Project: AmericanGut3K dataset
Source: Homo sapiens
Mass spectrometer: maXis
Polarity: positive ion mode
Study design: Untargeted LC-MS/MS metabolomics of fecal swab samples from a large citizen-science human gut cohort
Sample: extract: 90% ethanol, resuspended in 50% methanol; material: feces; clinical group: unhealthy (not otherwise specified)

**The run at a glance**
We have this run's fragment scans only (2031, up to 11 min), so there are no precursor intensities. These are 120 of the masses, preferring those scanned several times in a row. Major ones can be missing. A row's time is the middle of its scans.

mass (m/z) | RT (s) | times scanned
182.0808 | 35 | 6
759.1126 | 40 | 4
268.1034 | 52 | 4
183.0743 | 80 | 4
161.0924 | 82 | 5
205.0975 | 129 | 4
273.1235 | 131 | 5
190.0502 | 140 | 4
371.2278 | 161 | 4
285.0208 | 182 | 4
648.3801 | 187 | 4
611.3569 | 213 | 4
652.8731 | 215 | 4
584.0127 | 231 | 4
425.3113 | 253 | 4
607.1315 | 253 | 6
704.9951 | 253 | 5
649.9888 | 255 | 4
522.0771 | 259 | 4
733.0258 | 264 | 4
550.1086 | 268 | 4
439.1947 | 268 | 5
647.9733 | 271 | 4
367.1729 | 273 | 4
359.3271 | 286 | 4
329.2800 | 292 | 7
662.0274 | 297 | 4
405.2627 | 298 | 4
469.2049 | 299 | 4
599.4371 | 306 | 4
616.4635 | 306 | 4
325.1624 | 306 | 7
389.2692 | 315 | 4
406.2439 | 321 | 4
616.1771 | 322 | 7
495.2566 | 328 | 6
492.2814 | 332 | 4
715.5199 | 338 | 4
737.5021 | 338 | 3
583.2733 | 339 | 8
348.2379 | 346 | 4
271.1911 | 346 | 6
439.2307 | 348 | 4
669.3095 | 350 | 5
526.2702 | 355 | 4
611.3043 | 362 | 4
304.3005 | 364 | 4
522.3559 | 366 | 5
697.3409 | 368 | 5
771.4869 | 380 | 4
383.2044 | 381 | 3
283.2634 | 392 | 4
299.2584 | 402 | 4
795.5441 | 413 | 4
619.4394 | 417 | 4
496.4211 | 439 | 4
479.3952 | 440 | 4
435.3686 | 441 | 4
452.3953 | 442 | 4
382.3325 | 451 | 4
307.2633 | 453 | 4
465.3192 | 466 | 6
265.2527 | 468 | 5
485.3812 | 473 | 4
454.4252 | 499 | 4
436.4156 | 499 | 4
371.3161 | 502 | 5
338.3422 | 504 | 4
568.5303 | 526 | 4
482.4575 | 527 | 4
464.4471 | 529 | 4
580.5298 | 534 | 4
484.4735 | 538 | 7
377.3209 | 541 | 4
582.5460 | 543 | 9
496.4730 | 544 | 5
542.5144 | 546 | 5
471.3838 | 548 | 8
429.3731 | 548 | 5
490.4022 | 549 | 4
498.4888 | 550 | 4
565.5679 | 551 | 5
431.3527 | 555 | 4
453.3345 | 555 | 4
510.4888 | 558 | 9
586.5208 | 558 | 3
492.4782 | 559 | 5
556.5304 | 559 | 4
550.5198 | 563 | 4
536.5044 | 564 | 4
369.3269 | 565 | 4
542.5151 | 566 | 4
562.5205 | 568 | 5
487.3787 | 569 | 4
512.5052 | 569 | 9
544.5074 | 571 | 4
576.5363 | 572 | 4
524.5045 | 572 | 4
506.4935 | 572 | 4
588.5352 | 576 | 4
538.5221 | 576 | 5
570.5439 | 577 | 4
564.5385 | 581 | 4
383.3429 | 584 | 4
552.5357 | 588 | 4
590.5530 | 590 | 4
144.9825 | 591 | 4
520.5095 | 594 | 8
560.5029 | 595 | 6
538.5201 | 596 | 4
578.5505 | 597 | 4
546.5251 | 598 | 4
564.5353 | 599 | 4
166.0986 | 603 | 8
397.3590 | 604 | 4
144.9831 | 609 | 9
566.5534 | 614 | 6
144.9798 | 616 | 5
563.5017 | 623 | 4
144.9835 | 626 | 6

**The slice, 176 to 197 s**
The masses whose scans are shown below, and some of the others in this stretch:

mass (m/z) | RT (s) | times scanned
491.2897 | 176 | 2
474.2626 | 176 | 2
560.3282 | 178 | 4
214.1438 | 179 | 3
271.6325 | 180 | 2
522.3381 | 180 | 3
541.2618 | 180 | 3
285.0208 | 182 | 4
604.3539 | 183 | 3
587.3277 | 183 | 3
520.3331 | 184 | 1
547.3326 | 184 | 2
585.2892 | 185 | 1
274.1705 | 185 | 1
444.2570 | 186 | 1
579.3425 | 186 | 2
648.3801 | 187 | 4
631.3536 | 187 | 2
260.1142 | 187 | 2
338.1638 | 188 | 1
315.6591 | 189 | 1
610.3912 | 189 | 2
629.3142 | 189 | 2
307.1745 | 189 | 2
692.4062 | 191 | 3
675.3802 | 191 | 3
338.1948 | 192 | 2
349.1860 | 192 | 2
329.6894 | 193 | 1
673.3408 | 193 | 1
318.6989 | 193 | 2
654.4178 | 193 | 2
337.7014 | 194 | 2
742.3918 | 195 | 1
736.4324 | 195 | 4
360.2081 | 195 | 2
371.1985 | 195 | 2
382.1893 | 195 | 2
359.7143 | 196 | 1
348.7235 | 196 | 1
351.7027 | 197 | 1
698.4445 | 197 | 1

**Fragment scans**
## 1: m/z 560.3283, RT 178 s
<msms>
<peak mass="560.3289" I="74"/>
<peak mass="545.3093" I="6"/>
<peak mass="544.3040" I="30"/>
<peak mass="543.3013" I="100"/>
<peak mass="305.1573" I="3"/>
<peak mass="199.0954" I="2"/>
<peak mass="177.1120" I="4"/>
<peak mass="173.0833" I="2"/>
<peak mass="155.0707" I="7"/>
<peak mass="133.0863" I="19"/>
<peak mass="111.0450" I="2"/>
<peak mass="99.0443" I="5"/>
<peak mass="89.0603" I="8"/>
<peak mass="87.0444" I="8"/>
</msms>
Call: Ion C24H50NO13+, likely [M+NH4]+ of C24H46O13; structure open.
Peak assignments:
87.0444 = C4H7O2+
89.0603 = C4H9O2+
99.0443 = C5H7O2+
155.0707 = C8H11O3+
543.3013 = C24H47O13+ (NH3 lost)
560.3289 = C24H50NO13+ (precursor)

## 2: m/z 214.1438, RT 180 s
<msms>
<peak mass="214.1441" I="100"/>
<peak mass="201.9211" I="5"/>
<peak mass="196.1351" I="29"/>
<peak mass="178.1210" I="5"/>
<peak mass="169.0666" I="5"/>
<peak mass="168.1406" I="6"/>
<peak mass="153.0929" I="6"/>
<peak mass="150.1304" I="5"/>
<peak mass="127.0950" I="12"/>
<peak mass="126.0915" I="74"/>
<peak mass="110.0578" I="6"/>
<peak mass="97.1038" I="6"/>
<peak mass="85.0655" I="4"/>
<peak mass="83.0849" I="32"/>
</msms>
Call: Ion C11H20NO3+, likely [M+H]+ of C11H19NO3; structure open. This scan alone may not settle the call.
Peak assignments:
83.0849 = C6H11+
85.0655 = C5H9O+
126.0915 = C7H12NO+ (C4H8O2 lost)
214.1441 = C11H20NO3+ (precursor)

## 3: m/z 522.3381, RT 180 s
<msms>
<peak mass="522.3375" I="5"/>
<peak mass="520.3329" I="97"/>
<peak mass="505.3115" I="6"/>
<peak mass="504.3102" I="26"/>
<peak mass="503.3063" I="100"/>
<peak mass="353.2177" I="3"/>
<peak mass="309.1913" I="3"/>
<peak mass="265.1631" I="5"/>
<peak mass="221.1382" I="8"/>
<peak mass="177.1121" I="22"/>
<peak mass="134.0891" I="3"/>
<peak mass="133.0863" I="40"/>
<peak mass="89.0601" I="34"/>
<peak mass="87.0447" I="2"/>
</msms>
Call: Small ions: 89.0601 C4H9O2+. No confident formula. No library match.

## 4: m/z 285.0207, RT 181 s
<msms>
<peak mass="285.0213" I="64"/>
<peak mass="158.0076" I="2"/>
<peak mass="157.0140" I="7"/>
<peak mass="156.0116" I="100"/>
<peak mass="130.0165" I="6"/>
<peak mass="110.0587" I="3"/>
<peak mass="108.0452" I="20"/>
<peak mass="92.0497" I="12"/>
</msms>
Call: Neutral formula C10H9ClN4O2S ([M+H]+); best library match Sulfachloropyridazine, SMILES Nc1ccc(S(=O)(=O)Nc2ccc(Cl)nn2)cc1. Alternative with the same formula: Sulfaclozine (Nc1ccc(S(=O)(=O)Nc2cncc(Cl)n2)cc1). Class: Benzenoids / Benzene and substituted derivatives.
Peak assignments:
92.0497 = C6H6N+
108.0452 = C6H6NO+
130.0165 = C4H5ClN3+
156.0116 = C6H6NO2S+
285.0213 = C10H10ClN4O2S+ (precursor)

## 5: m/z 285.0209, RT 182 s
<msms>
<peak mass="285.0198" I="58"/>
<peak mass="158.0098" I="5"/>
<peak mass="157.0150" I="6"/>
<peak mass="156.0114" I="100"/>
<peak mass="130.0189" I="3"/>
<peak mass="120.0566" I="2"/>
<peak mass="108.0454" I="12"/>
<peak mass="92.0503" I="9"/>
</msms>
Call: Best structure, with high confidence: Sulfachloropyridazine, Nc1ccc(S(=O)(=O)Nc2ccc(Cl)nn2)cc1 (C10H9ClN4O2S, [M+H]+). Likely class: Benzene and substituted derivatives.
Candidates for C10H9ClN4O2S [M+H]+, with the chance of each:
Sulfachloropyridazine, Nc1ccc(S(=O)(=O)Nc2ccc(Cl)nn2)cc1 0.91
Sulfaclozine, Nc1ccc(S(=O)(=O)Nc2cncc(Cl)n2)cc1 0.04
not listed 0.05
Peak assignments:
92.0503 = C6H6N+ (piece *c1ccc(N)cc1)
108.0454 = C6H6NO+
156.0114 = C6H6NO2S+ (piece *S(=O)(=O)c1ccc(N)cc1)
285.0198 = C10H10ClN4O2S+ (precursor)

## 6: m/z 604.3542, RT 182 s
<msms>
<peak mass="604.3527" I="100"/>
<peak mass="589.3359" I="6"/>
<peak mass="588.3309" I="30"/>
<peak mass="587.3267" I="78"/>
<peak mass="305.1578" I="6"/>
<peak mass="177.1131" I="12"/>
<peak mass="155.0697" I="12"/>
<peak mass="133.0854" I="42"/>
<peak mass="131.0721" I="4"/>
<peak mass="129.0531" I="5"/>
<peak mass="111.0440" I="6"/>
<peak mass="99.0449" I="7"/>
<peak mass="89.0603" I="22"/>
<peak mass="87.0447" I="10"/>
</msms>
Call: Ion C26H54NO14+, likely [M+NH4]+ of C26H50O14; structure open.
Peak assignments:
87.0447 = C4H7O2+
89.0603 = C4H9O2+
99.0449 = C5H7O2+
111.0440 = C6H7O2+
155.0697 = C8H11O3+
587.3267 = C26H51O14+ (NH3 lost)
604.3527 = C26H54NO14+ (precursor)

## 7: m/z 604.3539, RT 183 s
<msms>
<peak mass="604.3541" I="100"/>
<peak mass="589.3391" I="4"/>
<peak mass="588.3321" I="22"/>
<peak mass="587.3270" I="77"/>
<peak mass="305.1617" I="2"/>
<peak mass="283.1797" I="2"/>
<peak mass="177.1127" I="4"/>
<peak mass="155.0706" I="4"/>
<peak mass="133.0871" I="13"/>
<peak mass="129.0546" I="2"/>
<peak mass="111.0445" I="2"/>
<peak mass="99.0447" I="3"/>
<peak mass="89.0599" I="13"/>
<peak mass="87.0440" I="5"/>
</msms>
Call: Ion C26H54NO14+, likely [M+NH4]+ of C26H50O14; structure open.
Peak assignments:
87.0440 = C4H7O2+
89.0599 = C4H9O2+
155.0706 = C8H11O3+
587.3270 = C26H51O14+ (NH3 lost)
604.3541 = C26H54NO14+ (precursor)

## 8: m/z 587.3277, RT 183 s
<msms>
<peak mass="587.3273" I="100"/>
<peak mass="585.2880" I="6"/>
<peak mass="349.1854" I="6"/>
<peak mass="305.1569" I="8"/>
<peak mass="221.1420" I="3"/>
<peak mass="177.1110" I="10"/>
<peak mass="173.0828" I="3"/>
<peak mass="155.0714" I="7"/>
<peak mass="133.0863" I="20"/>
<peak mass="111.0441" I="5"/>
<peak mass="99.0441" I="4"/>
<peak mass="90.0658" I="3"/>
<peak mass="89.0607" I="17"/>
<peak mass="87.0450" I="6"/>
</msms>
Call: Comes out with scan 6, and the two masses fit one molecule, C26H50O14, as [M+NH4]+ there and [M+H]+ here. The ion is then C26H51O14+.
Peak assignments:
87.0450 = C4H7O2+
89.0607 = C4H9O2+
99.0441 = C5H7O2+
111.0441 = C6H7O2+
155.0714 = C8H11O3+
349.1854 = C16H29O8+
587.3273 = C26H51O14+ (precursor)

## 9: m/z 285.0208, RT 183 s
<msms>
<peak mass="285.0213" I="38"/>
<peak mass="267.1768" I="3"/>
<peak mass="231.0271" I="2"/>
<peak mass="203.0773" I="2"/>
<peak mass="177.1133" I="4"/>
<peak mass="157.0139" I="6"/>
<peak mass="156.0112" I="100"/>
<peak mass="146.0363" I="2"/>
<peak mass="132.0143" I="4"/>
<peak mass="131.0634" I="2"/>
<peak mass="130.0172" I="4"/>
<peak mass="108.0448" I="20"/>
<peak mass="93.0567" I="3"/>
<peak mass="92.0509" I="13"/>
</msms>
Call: Tentatively Sulfachloropyridazine, Nc1ccc(S(=O)(=O)Nc2ccc(Cl)nn2)cc1 (C10H9ClN4O2S, [M+H]+). Likely class: Benzene and substituted derivatives. This scan alone may not settle the call.
Candidates for C10H9ClN4O2S [M+H]+, with the chance of each:
Sulfachloropyridazine, Nc1ccc(S(=O)(=O)Nc2ccc(Cl)nn2)cc1 0.58
Sulfaclozine, Nc1ccc(S(=O)(=O)Nc2cncc(Cl)n2)cc1 0.23
not listed 0.19
Peak assignments:
108.0448 = C6H6NO+
130.0172 = C4H5ClN3+
156.0112 = C6H6NO2S+
285.0213 = C10H10ClN4O2S+ (precursor)

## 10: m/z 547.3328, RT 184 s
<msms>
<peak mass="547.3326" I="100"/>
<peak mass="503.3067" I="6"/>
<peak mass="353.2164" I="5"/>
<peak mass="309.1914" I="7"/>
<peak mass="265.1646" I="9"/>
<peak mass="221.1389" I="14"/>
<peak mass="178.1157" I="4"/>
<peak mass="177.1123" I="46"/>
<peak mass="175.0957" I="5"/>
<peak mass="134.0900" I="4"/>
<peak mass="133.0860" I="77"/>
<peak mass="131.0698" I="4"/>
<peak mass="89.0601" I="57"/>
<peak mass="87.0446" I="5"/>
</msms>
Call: Composition C24H51O13+; not identified further. Likely class: Organooxygen compounds.
Peak assignments:
87.0446 = C4H7O2+
89.0601 = C4H9O2+
131.0698 = C6H11O3+
221.1389 = C10H21O5+
265.1646 = C12H25O6+
309.1914 = C14H29O7+
353.2164 = C16H33O8+
503.3067 = C22H47O12+ (C2H4O lost)
547.3326 = C24H51O13+ (precursor)

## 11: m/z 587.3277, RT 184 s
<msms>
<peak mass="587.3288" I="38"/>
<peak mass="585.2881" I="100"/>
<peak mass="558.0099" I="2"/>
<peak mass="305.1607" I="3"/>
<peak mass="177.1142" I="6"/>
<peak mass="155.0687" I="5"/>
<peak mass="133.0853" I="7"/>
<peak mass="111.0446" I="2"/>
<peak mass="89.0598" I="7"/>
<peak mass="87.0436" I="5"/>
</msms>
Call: Comes out with scan 6, and together they fit one molecule, C26H50O14, as [M+NH4]+ there and [M+H]+ here. That would make the ion C26H51O14+.

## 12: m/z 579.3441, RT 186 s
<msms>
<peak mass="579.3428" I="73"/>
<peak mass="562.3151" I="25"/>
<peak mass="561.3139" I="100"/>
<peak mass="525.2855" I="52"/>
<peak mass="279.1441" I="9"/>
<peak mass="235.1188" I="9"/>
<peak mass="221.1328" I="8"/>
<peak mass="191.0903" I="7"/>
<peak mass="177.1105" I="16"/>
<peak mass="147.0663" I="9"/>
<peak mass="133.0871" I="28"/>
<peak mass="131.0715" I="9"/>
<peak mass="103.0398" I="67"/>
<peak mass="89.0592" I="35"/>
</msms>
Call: Small ions: 103.0398 C4H7O3+, 89.0592 C4H9O2+. No confident formula. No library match.

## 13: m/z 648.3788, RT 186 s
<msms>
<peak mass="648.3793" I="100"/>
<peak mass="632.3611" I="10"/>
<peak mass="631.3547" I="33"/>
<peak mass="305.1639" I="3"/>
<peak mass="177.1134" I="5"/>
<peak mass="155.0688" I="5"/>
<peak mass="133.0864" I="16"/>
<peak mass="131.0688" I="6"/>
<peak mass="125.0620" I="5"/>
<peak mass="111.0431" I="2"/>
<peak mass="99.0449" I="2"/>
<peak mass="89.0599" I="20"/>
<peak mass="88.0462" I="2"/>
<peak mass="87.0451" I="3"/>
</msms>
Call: Ion C28H58NO15+, likely [M+NH4]+ of C28H54O15; structure open.
Candidates for C28H54O15 [M+NH4]+, with the chance of each:
OCCOCCOCCOCCOCCOCCOC1COC2C(OCCOCCOCCOCCOCCO)COC12 (in silico) 0.08
O=C(O)CCCCC(=O)OCCOCCOCCOCCOCCOCCOCCOCCOCCOCCOCCO 0.05
not listed 0.87
Peak assignments:
87.0451 = C4H7O2+
89.0599 = C4H9O2+
99.0449 = C5H7O2+
631.3547 = C28H55O15+ (NH3 lost)
648.3793 = C28H58NO15+ (precursor)

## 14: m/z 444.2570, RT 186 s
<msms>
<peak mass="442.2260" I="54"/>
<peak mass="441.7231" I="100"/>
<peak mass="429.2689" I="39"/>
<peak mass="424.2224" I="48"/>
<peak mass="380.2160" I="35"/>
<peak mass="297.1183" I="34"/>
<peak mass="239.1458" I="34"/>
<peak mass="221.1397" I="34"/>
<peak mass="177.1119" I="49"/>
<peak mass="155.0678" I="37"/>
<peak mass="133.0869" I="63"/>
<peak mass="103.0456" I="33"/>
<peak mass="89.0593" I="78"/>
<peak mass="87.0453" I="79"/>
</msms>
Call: Small ions: 89.0593 C4H9O2+. No confident formula. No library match.

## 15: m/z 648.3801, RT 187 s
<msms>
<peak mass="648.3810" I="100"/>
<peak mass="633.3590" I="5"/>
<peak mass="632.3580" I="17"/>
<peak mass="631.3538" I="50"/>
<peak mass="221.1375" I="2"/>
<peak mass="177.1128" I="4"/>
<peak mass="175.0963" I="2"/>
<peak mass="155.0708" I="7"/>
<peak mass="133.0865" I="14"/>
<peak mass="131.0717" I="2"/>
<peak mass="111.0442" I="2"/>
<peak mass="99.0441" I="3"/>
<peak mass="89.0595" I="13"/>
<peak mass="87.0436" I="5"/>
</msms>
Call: Ion C28H58NO15+, likely [M+NH4]+ of C28H54O15; structure open.
Candidates for C28H54O15 [M+NH4]+, with the chance of each:
OCCOCCOCCOCCOCCOCCOC1COC2C(OCCOCCOCCOCCOCCO)COC12 (in silico) 0.08
O=C(O)CCCCC(=O)OCCOCCOCCOCCOCCOCCOCCOCCOCCOCCOCCO 0.05
not listed 0.87
Peak assignments:
87.0436 = C4H7O2+
89.0595 = C4H9O2+
99.0441 = C5H7O2+
111.0442 = C6H7O2+
155.0708 = C8H11O3+
631.3538 = C28H55O15+ (NH3 lost)
648.3810 = C28H58NO15+ (precursor)

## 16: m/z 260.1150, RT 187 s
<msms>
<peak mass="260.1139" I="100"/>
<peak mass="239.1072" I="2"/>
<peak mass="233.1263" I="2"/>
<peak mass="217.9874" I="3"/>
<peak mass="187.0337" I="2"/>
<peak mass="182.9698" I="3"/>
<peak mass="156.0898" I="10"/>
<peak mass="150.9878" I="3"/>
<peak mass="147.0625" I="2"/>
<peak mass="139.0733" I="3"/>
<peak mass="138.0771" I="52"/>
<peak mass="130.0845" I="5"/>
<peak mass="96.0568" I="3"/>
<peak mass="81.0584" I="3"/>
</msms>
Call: No confident formula. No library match.

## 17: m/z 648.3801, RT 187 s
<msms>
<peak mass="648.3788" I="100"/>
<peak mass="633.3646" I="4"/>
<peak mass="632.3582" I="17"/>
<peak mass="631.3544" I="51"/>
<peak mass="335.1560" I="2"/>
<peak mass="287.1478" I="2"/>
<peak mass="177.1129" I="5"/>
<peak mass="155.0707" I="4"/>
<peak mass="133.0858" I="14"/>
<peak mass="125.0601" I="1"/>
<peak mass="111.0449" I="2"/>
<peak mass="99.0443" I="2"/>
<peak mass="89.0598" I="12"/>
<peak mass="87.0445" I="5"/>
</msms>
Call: Ion C28H58NO15+, likely [M+NH4]+ of C28H54O15; structure open.
Candidates for C28H54O15 [M+NH4]+, with the chance of each:
OCCOCCOCCOCCOCCOCCOC1COC2C(OCCOCCOCCOCCOCCO)COC12 (in silico) 0.08
O=C(O)CCCCC(=O)OCCOCCOCCOCCOCCOCCOCCOCCOCCOCCOCCO 0.05
not listed 0.87
Peak assignments:
87.0445 = C4H7O2+
89.0598 = C4H9O2+
99.0443 = C5H7O2+
111.0449 = C6H7O2+
155.0707 = C8H11O3+
631.3544 = C28H55O15+ (NH3 lost)
648.3788 = C28H58NO15+ (precursor)

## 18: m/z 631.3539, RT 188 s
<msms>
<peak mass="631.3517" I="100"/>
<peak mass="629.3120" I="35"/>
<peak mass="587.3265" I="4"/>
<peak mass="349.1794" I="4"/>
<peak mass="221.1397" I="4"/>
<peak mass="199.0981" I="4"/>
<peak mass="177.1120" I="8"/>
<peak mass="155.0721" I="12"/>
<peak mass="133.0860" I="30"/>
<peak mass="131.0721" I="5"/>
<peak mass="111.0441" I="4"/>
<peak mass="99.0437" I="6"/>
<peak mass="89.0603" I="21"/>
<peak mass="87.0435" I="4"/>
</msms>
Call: Appears at about the same time as scan 13, and the two masses fit one molecule, C28H54O15, as [M+NH4]+ there and [M+H]+ here. So this ion is probably C28H55O15+.
Peak assignments:
87.0435 = C4H7O2+
89.0603 = C4H9O2+
99.0437 = C5H7O2+
111.0441 = C6H7O2+
221.1397 = C10H21O5+
587.3265 = C26H51O14+ (C2H4O lost)
631.3517 = C28H55O15+ (precursor)

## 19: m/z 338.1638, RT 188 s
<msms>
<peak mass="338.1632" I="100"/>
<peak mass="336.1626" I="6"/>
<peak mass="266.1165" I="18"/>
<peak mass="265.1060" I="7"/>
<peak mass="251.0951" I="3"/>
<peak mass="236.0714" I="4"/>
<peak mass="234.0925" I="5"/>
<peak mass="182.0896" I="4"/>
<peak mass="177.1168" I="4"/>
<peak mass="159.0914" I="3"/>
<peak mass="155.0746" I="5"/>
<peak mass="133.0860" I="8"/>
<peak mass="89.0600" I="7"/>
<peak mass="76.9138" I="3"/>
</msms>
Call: Small ions: 159.0914 C10H11N2+, 89.0600 C4H9O2+. No confident formula. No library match.

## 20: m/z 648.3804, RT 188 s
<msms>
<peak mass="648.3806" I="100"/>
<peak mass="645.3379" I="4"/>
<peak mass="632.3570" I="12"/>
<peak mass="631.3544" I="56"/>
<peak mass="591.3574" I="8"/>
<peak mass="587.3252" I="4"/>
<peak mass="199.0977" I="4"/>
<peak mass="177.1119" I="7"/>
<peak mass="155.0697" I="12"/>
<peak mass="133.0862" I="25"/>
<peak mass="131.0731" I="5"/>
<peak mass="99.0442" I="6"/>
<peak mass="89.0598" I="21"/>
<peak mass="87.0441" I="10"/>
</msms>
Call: Ion C28H58NO15+, likely [M+NH4]+ of C28H54O15; structure open.
Candidates for C28H54O15 [M+NH4]+, with the chance of each:
OCCOCCOCCOCCOCCOCCOC1COC2C(OCCOCCOCCOCCOCCO)COC12 (in silico) 0.08
O=C(O)CCCCC(=O)OCCOCCOCCOCCOCCOCCOCCOCCOCCOCCOCCO 0.05
not listed 0.87
Peak assignments:
87.0441 = C4H7O2+
89.0598 = C4H9O2+
99.0442 = C5H7O2+
155.0697 = C8H11O3+
199.0977 = C10H15O4+
591.3574 = C26H55O14+ (C2H3NO lost)
631.3544 = C28H55O15+ (NH3 lost)
648.3806 = C28H58NO15+ (precursor)

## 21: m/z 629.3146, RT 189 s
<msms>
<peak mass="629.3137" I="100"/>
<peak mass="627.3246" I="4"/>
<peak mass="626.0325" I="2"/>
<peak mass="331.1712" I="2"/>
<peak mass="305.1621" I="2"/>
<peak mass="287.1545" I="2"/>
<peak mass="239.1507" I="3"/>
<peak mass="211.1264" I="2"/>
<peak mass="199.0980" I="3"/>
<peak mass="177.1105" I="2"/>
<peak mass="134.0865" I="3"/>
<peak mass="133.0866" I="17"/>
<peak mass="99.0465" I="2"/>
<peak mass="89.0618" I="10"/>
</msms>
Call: No confident formula. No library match.

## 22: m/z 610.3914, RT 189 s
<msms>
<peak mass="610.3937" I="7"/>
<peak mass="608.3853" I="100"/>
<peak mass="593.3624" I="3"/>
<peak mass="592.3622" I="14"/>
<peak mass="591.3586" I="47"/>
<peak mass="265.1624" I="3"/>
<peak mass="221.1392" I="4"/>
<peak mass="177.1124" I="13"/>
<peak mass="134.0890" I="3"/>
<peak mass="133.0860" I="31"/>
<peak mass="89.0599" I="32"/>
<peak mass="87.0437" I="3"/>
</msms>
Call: Small ions: 89.0599 C4H9O2+. No confident formula. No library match.

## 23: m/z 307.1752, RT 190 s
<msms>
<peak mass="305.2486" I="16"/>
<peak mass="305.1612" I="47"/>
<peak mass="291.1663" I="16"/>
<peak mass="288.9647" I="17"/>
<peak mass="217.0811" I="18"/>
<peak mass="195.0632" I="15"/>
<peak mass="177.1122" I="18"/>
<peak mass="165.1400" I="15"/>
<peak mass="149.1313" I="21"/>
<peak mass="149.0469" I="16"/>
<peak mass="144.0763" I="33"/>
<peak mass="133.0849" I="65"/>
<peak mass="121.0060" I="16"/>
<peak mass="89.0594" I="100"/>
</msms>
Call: Ion formula probably C14H27O7+.

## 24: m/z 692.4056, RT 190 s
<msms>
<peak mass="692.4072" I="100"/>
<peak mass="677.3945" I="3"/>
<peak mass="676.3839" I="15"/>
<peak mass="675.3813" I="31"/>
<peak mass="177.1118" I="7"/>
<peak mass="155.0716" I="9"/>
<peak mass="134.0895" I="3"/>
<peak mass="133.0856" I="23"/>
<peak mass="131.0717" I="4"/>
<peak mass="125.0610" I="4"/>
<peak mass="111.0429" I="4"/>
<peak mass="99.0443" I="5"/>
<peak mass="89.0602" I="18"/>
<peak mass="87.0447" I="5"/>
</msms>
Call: Ion C30H62NO16+, likely [M+NH4]+ of C30H58O16; structure open.
Candidates for C30H58O16 [M+NH4]+, with the chance of each:
OCCOCCOCCOCCOCCOCCOC1COC2C(OCCOCCOCCOCCOCCOCCO)COC12 (in silico) 0.08
O=C(O)CCCCC(=O)OCCOCCOCCOCCOCCOCCOCCOCCOCCOCCOCCOCCO 0.04
O=C(CCCCC(=O)OCCOCCOCCOCCOCCOCCO)OCCOCCOCCOCCOCCOCCO (in silico) 0.03
not listed 0.85
Peak assignments:
87.0447 = C4H7O2+
89.0602 = C4H9O2+
99.0443 = C5H7O2+
675.3813 = C30H59O16+ (NH3 lost)
692.4072 = C30H62NO16+ (precursor)

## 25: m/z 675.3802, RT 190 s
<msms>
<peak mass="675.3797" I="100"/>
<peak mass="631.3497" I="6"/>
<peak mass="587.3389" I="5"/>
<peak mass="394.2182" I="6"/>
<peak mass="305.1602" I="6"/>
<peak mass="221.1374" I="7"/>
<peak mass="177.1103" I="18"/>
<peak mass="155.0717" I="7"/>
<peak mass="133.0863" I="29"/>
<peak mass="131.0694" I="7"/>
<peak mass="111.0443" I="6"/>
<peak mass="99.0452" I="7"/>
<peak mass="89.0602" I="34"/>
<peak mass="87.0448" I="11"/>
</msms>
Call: Appears at about the same time as scan 24, and together they fit one molecule, C30H58O16, as [M+NH4]+ there and [M+H]+ here. The ion is then C30H59O16+.
Candidates for C30H58O16 [M+H]+, with the chance of each:
COCC(OC)C(OC)C(OC1OC(COC2OC(COC)C(OC)C(OC)C2OC)C(OC)C(OC)C1OC)C(COC)OC 0.10
COC(=O)CCOCCOCCOCCOCCOCCOCCOCCOCCOCCOCCOCCOCCC(=O)OC 0.08
COCC(OC)C(OC)C(OC)C(COC1OC(COC)C(OC)C(OC2OC(COC)C(OC)C(OC)C2OC)C1OC)OC 0.08
COCC(OC)C(OC)C(OC)C(COC1OC(COC2OC(COC)C(OC)C(OC)C2OC)C(OC)C(OC)C1OC)OC 0.07
COC(=O)CCOCCOCCOCCOCCOCCOCCOCCOCCOCCOCCOCCOCCOC(C)=O 0.06
not listed 0.61
Peak assignments:
87.0448 = C4H7O2+
89.0602 = C4H9O2+
99.0452 = C5H7O2+
111.0443 = C6H7O2+
305.1602 = C14H25O7+
675.3797 = C30H59O16+ (precursor)

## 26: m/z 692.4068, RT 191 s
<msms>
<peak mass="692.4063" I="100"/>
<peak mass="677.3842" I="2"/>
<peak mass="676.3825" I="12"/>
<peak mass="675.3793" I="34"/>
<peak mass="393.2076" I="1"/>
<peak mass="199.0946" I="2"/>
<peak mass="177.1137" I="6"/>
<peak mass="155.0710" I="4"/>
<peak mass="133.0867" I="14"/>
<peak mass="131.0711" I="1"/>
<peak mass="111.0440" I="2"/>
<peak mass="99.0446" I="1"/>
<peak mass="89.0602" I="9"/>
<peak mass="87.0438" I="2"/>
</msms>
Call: Ion C30H62NO16+, likely [M+NH4]+ of C30H58O16; structure open.
Candidates for C30H58O16 [M+NH4]+, with the chance of each:
OCCOCCOCCOCCOCCOCCOC1COC2C(OCCOCCOCCOCCOCCOCCO)COC12 (in silico) 0.08
O=C(O)CCCCC(=O)OCCOCCOCCOCCOCCOCCOCCOCCOCCOCCOCCOCCO 0.04
O=C(CCCCC(=O)OCCOCCOCCOCCOCCOCCO)OCCOCCOCCOCCOCCOCCO (in silico) 0.03
not listed 0.85
Peak assignments:
87.0438 = C4H7O2+
89.0602 = C4H9O2+
111.0440 = C6H7O2+
155.0710 = C8H11O3+
675.3793 = C30H59O16+ (NH3 lost)
692.4063 = C30H62NO16+ (precursor)

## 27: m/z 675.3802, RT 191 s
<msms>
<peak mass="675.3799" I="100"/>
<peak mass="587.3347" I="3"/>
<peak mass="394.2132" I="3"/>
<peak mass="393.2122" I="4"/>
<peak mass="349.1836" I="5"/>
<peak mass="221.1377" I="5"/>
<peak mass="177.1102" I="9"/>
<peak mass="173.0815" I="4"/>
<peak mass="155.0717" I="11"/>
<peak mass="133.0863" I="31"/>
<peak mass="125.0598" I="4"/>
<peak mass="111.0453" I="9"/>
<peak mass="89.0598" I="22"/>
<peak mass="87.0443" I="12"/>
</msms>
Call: Appears at about the same time as scan 24, and together they fit one molecule, C30H58O16, as [M+NH4]+ there and [M+H]+ here. So this ion is probably C30H59O16+.
Candidates for C30H58O16 [M+H]+, with the chance of each:
COCC(OC)C(OC)C(OC1OC(COC2OC(COC)C(OC)C(OC)C2OC)C(OC)C(OC)C1OC)C(COC)OC 0.10
COC(=O)CCOCCOCCOCCOCCOCCOCCOCCOCCOCCOCCOCCOCCC(=O)OC 0.08
COCC(OC)C(OC)C(OC)C(COC1OC(COC)C(OC)C(OC2OC(COC)C(OC)C(OC)C2OC)C1OC)OC 0.08
COCC(OC)C(OC)C(OC)C(COC1OC(COC2OC(COC)C(OC)C(OC)C2OC)C(OC)C(OC)C1OC)OC 0.07
COC(=O)CCOCCOCCOCCOCCOCCOCCOCCOCCOCCOCCOCCOCCOC(C)=O 0.06
not listed 0.61
Peak assignments:
87.0443 = C4H7O2+
89.0598 = C4H9O2+
125.0598 = C7H9O2+
173.0815 = C8H13O4+
393.2122 = C18H33O9+

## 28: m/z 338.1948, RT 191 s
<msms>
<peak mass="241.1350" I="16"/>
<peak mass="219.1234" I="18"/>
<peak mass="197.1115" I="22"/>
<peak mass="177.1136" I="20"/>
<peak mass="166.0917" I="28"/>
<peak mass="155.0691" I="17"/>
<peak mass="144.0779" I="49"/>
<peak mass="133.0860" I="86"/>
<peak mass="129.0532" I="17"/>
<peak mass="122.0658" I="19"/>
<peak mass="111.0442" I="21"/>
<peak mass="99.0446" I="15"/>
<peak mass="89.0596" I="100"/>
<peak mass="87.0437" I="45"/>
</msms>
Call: Ion formula probably C16H29NNaO5+. Another ion of the same compound would help confirm this.
Peak assignments:
87.0437 = C4H7O2+
89.0596 = C4H9O2+
99.0446 = C5H7O2+
111.0442 = C6H7O2+
129.0532 = C4H10NaO3+
144.0779 = C8H11NNa+
155.0691 = C6H12NaO3+
219.1234 = C10H19O5+

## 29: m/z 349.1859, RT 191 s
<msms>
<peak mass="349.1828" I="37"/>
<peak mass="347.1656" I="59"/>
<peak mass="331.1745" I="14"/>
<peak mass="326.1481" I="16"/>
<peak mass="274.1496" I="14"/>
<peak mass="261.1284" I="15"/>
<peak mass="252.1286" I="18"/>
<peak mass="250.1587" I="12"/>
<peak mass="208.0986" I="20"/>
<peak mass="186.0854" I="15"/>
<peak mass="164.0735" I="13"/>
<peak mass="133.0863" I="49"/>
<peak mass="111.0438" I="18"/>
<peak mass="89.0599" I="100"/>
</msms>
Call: Losses from the precursor: H2O to 331.1745. Small ions: 89.0599 C4H9O2+. No confident formula. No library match.

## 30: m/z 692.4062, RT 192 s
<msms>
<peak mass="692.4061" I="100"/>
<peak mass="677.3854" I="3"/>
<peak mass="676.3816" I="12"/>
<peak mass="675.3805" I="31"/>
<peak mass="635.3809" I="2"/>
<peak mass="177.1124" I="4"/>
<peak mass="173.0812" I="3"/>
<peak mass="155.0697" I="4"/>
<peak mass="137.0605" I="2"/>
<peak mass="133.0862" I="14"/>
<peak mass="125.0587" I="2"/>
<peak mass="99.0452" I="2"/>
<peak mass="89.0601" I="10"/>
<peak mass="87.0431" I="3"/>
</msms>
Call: Ion C30H62NO16+, likely [M+NH4]+ of C30H58O16; structure open.
Candidates for C30H58O16 [M+NH4]+, with the chance of each:
OCCOCCOCCOCCOCCOCCOC1COC2C(OCCOCCOCCOCCOCCOCCO)COC12 (in silico) 0.08
O=C(O)CCCCC(=O)OCCOCCOCCOCCOCCOCCOCCOCCOCCOCCOCCOCCO 0.04
O=C(CCCCC(=O)OCCOCCOCCOCCOCCOCCO)OCCOCCOCCOCCOCCOCCO (in silico) 0.03
not listed 0.85
Peak assignments:
89.0601 = C4H9O2+
99.0452 = C5H7O2+
137.0605 = C8H9O2+
155.0697 = C8H11O3+
173.0812 = C8H13O4+
675.3805 = C30H59O16+ (NH3 lost)
692.4061 = C30H62NO16+ (precursor)

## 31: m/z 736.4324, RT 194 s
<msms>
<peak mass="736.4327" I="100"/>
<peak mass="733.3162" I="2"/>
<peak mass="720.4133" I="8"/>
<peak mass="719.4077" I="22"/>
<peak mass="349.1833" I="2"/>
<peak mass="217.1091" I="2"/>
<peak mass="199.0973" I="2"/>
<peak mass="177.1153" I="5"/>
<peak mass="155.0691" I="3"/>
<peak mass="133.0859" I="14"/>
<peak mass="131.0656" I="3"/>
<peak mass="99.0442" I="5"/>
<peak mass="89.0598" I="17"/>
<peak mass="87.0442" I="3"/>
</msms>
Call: Ion formula probably C32H66NO17+.
Peak assignments:
87.0442 = C4H7O2+
89.0598 = C4H9O2+
99.0442 = C5H7O2+
199.0973 = C10H15O4+
349.1833 = C26H23N+•
719.4077 = C32H63O17+ (NH3 lost)
736.4327 = C32H66NO17+ (precursor)

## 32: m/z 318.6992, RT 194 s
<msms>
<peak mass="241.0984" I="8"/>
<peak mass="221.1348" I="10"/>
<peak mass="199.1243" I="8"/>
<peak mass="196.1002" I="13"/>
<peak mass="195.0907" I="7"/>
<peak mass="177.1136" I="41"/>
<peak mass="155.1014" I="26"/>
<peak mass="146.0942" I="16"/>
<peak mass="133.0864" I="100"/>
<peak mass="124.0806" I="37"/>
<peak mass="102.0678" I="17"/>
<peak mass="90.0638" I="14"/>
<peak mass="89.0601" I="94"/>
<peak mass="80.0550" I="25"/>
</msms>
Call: Small ions: 89.0601 C4H9O2+. No confident formula. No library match.

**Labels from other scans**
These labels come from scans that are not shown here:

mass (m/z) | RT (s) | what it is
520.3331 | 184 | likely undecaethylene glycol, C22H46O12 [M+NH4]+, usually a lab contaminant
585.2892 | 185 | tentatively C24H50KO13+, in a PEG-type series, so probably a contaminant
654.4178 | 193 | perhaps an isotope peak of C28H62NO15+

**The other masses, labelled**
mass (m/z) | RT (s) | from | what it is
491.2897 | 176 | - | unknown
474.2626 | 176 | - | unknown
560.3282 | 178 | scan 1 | probably C24H46O13 [M+NH4]+
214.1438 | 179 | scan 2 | probably C11H19NO3 [M+H]+
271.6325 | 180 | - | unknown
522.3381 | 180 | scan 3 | unknown
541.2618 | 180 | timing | probably [M+K]+ of the molecule that gives 520.3331 (likely undecaethylene glycol), usually a lab contaminant
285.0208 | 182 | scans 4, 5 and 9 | putatively Sulfachloropyridazine or an isomer, C10H9ClN4O2S [M+H]+, often an added standard
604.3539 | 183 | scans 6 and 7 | probably C26H50O14 [M+NH4]+
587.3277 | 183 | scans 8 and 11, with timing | probably [M+H]+ of the molecule that gives 604.3539 (C26H50O14)
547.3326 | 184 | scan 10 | C24H51O13+
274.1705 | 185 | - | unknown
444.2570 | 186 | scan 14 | unknown
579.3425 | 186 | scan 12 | unknown
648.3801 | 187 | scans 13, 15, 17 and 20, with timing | probably [M+NH4]+ of the molecule that gives 631.3536 (C28H54O15)
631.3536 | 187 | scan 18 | probably C28H54O15 [M+H]+
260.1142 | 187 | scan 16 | unknown
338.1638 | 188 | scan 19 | unknown
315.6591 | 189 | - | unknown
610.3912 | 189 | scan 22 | unknown
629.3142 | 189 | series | likely an ethoxylated polymer, one of a series with steps of C2H4O
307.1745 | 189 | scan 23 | tentatively C14H27O7+
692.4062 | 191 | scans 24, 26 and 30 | probably C30H58O16 [M+NH4]+
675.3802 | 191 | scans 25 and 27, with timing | probably [M+H]+ of the molecule that gives 692.4062 (C30H58O16)
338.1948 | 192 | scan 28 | tentatively C16H29NNaO5+, in a PEG-type series, so probably a contaminant
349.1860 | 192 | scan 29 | unknown
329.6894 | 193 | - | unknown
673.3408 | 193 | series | likely an ethoxylated polymer, one of a series with steps of C2H4O
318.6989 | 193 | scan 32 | unknown
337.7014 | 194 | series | likely an ethoxylated polymer, one of a series with steps of C2H4O
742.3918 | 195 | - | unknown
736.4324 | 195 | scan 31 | tentatively C32H66NO17+
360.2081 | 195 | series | likely an ethoxylated polymer, one of a series with steps of C2H4O
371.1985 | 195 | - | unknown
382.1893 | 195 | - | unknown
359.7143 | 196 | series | likely an ethoxylated polymer, one of a series with steps of C2H4O
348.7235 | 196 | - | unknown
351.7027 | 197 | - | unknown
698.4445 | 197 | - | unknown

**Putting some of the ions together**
- At 183 s, 2 masses probably come from one molecule, C26H50O14: 604.3539 [M+NH4]+ and 587.3277 [M+H]+.
- At 184 s, 2 masses probably come from one molecule, likely undecaethylene glycol (C22H46O12), usually a lab contaminant: 520.3331 [M+NH4]+ and 541.2618 [M+K]+.
- At 187 s, 2 masses probably come from one molecule, C28H54O15: 631.3536 [M+H]+ and 648.3801 [M+NH4]+.
- At 191 s, 2 masses probably come from one molecule, C30H58O16: 692.4062 [M+NH4]+ and 675.3802 [M+H]+.